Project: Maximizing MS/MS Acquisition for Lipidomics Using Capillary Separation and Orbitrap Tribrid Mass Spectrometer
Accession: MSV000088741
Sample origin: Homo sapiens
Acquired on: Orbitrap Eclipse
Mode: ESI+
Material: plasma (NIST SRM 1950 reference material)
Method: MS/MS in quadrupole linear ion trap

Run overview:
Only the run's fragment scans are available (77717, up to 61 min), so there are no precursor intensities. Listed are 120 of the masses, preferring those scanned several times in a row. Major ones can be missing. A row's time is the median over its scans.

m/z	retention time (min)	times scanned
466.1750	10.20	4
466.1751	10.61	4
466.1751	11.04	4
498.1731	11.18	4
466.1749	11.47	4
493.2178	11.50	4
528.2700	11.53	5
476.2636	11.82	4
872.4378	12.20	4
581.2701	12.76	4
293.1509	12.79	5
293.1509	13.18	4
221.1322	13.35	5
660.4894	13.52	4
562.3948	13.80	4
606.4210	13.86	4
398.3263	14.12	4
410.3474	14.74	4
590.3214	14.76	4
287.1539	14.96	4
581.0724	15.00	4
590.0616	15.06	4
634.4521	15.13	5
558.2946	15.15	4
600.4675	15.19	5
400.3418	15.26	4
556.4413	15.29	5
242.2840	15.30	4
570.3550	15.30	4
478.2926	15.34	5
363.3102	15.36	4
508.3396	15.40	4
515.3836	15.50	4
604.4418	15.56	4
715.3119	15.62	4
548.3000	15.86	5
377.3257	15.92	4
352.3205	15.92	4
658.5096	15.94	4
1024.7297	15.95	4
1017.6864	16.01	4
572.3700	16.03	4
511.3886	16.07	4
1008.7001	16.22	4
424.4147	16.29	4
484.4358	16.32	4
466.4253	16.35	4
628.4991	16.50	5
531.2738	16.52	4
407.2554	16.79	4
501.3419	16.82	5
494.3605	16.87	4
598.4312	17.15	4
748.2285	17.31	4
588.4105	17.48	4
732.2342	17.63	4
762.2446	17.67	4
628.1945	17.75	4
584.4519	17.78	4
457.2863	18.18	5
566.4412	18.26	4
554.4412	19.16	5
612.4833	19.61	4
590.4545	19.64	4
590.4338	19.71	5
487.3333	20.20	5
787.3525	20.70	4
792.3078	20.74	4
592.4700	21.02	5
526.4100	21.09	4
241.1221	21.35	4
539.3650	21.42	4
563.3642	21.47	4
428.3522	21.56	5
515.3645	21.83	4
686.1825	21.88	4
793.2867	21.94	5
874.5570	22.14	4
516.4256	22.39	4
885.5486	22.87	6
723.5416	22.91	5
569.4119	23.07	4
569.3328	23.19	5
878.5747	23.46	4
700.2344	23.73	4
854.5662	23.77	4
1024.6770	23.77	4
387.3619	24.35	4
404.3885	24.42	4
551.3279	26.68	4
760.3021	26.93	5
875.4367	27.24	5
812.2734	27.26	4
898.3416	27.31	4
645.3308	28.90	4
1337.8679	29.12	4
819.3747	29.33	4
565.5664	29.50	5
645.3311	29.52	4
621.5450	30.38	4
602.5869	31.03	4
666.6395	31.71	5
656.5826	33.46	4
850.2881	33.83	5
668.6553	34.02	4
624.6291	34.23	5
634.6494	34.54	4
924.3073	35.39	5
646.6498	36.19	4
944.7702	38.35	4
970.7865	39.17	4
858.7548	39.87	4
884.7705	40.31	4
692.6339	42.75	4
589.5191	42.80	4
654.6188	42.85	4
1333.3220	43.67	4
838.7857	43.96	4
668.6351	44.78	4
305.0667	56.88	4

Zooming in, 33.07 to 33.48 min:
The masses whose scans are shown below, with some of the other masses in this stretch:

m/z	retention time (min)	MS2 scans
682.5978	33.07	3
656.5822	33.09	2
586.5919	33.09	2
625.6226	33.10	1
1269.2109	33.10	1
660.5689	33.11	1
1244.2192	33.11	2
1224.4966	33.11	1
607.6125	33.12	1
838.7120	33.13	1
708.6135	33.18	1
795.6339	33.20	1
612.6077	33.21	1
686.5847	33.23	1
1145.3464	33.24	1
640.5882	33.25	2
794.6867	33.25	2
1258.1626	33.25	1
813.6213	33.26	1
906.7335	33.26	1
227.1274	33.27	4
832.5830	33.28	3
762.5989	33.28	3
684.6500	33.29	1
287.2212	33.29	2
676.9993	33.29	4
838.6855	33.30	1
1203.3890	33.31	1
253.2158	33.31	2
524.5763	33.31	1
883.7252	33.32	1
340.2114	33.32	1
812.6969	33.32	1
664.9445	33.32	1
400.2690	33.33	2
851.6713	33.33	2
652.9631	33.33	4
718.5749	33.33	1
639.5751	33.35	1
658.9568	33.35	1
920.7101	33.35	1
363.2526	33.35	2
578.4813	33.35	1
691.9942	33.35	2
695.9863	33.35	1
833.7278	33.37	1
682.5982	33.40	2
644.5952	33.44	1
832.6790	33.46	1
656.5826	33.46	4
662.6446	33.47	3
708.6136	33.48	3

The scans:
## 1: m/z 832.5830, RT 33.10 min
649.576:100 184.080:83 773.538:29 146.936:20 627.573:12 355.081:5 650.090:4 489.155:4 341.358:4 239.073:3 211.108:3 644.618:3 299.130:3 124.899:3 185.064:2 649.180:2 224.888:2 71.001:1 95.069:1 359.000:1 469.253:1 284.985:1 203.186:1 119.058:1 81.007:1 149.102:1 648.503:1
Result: Composition C46H84NNaO8P+; not identified further. A better scan would help confirm this.

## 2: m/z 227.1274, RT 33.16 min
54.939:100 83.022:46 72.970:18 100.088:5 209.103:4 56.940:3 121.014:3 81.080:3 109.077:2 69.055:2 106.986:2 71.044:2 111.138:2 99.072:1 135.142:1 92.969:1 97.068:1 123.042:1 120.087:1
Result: Best ion formula, uncertain: C12H19O4+. A better scan would help confirm this. Much of the strong signal is not assigned to this ion.

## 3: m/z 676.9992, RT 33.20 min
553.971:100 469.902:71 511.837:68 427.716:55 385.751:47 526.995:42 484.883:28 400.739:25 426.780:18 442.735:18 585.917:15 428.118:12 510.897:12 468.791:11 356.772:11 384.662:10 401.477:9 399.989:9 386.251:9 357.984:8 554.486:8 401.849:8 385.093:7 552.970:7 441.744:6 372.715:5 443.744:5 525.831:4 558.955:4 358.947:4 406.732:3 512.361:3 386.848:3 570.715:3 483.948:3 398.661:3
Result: Reads as inorganic or metal-containing ion. (p = 0.65)

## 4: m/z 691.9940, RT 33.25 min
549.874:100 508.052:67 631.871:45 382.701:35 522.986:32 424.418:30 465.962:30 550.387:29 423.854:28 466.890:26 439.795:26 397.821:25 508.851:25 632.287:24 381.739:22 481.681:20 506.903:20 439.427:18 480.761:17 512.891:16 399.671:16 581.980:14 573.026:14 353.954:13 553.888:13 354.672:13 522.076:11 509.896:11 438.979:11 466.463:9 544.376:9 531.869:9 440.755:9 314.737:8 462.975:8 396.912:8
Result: Reads as inorganic or metal-containing ion. (p = 0.65)

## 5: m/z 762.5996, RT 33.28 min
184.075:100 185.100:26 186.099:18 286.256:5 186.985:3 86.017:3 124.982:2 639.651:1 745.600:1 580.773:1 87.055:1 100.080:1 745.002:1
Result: [M+H]+ of PC 34:0, C42H84NO8P. (p = 1.00).
Annotated peaks:
  m/z 184.075 C12H10NO+

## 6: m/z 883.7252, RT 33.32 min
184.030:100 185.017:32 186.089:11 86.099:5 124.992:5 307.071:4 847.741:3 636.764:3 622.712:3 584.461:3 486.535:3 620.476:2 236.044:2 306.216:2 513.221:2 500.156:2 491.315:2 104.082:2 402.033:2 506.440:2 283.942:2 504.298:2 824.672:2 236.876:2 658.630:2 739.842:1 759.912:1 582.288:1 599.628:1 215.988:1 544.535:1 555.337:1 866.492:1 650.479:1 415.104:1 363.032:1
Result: Best ion formula, uncertain: C51H100N2O7P+. This ion alone may not settle the call. (p = 0.62).
Annotated peaks:
  m/z 186.089 C5H17NO4P+

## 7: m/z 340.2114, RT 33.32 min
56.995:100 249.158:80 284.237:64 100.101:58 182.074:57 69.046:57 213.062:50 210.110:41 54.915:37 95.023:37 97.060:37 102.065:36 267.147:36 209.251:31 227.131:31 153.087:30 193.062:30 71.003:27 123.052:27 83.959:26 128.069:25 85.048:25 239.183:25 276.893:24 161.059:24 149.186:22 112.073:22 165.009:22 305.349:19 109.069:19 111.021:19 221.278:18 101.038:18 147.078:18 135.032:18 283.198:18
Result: Best ion formula, uncertain: C18H30NO5+.

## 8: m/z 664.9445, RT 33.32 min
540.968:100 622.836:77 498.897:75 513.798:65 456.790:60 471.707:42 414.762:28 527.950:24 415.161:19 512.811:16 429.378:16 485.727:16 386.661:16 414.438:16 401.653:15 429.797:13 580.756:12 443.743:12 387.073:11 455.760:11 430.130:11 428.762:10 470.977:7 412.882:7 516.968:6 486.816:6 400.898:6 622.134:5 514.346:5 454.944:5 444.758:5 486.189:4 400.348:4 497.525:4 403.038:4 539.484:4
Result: Reads as inorganic or metal-containing ion. (p = 0.65)

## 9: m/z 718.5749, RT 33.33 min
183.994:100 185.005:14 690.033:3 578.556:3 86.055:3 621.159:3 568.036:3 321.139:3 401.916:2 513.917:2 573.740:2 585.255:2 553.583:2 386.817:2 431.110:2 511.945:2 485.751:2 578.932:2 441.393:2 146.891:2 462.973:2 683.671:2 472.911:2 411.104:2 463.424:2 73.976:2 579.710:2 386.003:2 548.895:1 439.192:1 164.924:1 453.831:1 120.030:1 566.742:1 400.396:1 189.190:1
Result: Best ion formula, uncertain: C40H81NO7P+.

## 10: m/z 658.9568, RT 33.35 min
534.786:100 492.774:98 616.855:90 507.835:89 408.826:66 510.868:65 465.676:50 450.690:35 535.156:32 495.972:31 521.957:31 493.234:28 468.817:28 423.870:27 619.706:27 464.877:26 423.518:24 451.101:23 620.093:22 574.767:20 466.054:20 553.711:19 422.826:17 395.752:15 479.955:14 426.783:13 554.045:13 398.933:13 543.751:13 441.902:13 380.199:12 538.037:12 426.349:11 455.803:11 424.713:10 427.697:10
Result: Reads as inorganic or metal-containing ion. (p = 0.65)

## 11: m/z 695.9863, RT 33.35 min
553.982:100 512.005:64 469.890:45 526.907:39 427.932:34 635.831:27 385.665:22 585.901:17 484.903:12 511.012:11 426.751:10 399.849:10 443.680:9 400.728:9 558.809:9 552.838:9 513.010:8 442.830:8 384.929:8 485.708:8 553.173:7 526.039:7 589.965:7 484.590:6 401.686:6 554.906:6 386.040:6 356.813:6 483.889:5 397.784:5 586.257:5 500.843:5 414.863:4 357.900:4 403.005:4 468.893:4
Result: Reads as inorganic or metal-containing ion. (p = 0.65)

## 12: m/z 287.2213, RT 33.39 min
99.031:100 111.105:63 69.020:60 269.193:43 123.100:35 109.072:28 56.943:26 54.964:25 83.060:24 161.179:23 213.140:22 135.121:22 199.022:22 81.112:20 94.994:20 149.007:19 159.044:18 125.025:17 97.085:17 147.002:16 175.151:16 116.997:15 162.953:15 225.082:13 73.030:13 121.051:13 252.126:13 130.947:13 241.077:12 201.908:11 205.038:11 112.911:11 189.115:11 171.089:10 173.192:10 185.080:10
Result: Best ion formula, uncertain: C16H31O4+. A better scan would help confirm this. Much of the strong signal is not assigned to this ion.

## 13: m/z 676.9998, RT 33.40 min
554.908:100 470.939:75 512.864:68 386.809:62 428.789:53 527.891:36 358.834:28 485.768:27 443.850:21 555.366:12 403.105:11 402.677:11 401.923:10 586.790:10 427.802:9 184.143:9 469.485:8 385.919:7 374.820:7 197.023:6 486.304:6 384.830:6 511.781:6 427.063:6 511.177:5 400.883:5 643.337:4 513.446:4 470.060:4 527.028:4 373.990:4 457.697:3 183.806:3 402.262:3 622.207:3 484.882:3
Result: Reads as inorganic or metal-containing ion. (p = 0.65)

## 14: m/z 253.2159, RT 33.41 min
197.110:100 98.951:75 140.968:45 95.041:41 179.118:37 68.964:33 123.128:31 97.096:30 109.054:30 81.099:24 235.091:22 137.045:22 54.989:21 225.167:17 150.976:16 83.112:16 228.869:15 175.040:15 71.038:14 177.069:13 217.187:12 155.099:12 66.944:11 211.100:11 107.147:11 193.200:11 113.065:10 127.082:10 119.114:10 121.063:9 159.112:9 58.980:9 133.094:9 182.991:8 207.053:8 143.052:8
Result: Formula: undetermined. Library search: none.

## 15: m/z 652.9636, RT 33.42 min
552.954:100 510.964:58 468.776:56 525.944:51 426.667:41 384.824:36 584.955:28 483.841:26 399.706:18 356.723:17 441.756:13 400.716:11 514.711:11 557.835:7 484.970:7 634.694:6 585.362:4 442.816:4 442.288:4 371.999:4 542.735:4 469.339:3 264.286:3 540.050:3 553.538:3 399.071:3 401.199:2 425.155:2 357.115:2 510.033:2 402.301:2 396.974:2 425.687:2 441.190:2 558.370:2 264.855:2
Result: Reads as inorganic or metal-containing ion. (p = 0.65)

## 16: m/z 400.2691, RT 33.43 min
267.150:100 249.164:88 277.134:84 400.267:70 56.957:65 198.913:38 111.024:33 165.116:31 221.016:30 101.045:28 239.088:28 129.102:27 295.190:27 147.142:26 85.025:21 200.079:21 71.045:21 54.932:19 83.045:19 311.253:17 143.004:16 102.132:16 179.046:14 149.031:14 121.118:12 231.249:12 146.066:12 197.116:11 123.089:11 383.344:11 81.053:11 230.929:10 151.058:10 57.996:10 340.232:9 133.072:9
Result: Best ion formula, uncertain: C21H38NO6+. A better scan would help confirm this. Much of the strong signal is not assigned to this ion.

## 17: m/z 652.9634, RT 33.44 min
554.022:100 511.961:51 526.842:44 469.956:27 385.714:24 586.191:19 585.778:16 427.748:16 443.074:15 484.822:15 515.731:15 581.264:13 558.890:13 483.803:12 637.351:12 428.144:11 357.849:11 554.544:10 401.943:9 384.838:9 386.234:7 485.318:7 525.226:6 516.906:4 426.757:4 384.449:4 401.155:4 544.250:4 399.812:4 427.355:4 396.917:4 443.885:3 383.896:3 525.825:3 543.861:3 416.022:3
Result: Reads as inorganic or metal-containing ion. (p = 0.65)

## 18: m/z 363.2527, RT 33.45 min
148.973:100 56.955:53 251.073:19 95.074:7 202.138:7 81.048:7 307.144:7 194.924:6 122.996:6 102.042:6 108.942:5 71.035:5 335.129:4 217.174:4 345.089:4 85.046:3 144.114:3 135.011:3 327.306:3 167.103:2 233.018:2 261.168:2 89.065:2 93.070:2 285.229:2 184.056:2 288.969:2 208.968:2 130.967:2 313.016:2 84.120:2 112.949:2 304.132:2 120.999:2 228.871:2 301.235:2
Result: Best ion formula, uncertain: C22H35O4+. A better scan would help confirm this. Much of the strong signal is not assigned to this ion.

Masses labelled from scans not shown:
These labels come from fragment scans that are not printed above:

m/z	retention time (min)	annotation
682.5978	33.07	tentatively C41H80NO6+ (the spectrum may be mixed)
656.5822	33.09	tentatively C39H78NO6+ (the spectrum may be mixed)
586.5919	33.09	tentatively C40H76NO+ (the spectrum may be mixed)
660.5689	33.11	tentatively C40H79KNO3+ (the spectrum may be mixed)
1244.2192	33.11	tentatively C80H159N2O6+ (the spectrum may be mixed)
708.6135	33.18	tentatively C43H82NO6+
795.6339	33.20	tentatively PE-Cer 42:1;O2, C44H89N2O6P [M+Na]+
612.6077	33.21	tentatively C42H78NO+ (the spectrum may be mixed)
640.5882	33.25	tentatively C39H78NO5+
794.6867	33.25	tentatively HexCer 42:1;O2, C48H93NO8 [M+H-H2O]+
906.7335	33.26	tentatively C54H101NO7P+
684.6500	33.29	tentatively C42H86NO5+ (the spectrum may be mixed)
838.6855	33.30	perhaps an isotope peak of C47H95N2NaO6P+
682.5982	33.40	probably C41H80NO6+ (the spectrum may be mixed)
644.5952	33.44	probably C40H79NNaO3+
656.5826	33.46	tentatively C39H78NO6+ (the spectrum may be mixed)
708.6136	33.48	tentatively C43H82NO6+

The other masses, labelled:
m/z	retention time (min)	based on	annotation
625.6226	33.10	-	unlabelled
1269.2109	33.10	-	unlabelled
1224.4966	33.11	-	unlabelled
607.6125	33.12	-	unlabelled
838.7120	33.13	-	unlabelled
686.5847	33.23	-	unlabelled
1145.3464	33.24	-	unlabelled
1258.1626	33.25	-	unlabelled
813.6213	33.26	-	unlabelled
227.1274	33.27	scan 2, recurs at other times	tentatively C12H19O4+ (the spectrum may be mixed) (perhaps background, or a peak's tail)
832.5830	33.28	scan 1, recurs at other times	probably C46H84NNaO8P+ (perhaps background, or a peak's tail)
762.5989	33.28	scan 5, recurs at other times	PC 34:0, C42H84NO8P [M+H]+ (perhaps background, or a peak's tail)
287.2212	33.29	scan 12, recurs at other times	tentatively C16H31O4+ (the spectrum may be mixed) (perhaps background, or a peak's tail)
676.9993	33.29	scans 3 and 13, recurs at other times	probably an inorganic or metal-containing ion (perhaps background, or a peak's tail)
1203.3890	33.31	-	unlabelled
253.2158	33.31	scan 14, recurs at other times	unlabelled (perhaps background, or a peak's tail)
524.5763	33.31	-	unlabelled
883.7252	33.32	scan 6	tentatively C51H100N2O7P+
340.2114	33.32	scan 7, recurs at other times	tentatively C18H30NO5+ (perhaps background, or a peak's tail)
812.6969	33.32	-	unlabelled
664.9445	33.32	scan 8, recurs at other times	probably an inorganic or metal-containing ion (perhaps background, or a peak's tail)
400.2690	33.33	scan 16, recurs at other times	tentatively C21H38NO6+ (the spectrum may be mixed) (perhaps background, or a peak's tail)
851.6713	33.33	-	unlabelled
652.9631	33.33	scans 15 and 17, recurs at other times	probably an inorganic or metal-containing ion (perhaps background, or a peak's tail)
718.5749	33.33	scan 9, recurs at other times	tentatively C40H81NO7P+ (perhaps background, or a peak's tail)
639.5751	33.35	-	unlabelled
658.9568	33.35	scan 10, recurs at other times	probably an inorganic or metal-containing ion (perhaps background, or a peak's tail)
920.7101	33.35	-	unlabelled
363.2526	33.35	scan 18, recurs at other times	tentatively C22H35O4+ (the spectrum may be mixed) (perhaps background, or a peak's tail)
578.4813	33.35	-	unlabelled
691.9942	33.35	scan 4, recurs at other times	probably an inorganic or metal-containing ion (perhaps background, or a peak's tail)
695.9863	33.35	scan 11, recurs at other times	probably an inorganic or metal-containing ion (perhaps background, or a peak's tail)
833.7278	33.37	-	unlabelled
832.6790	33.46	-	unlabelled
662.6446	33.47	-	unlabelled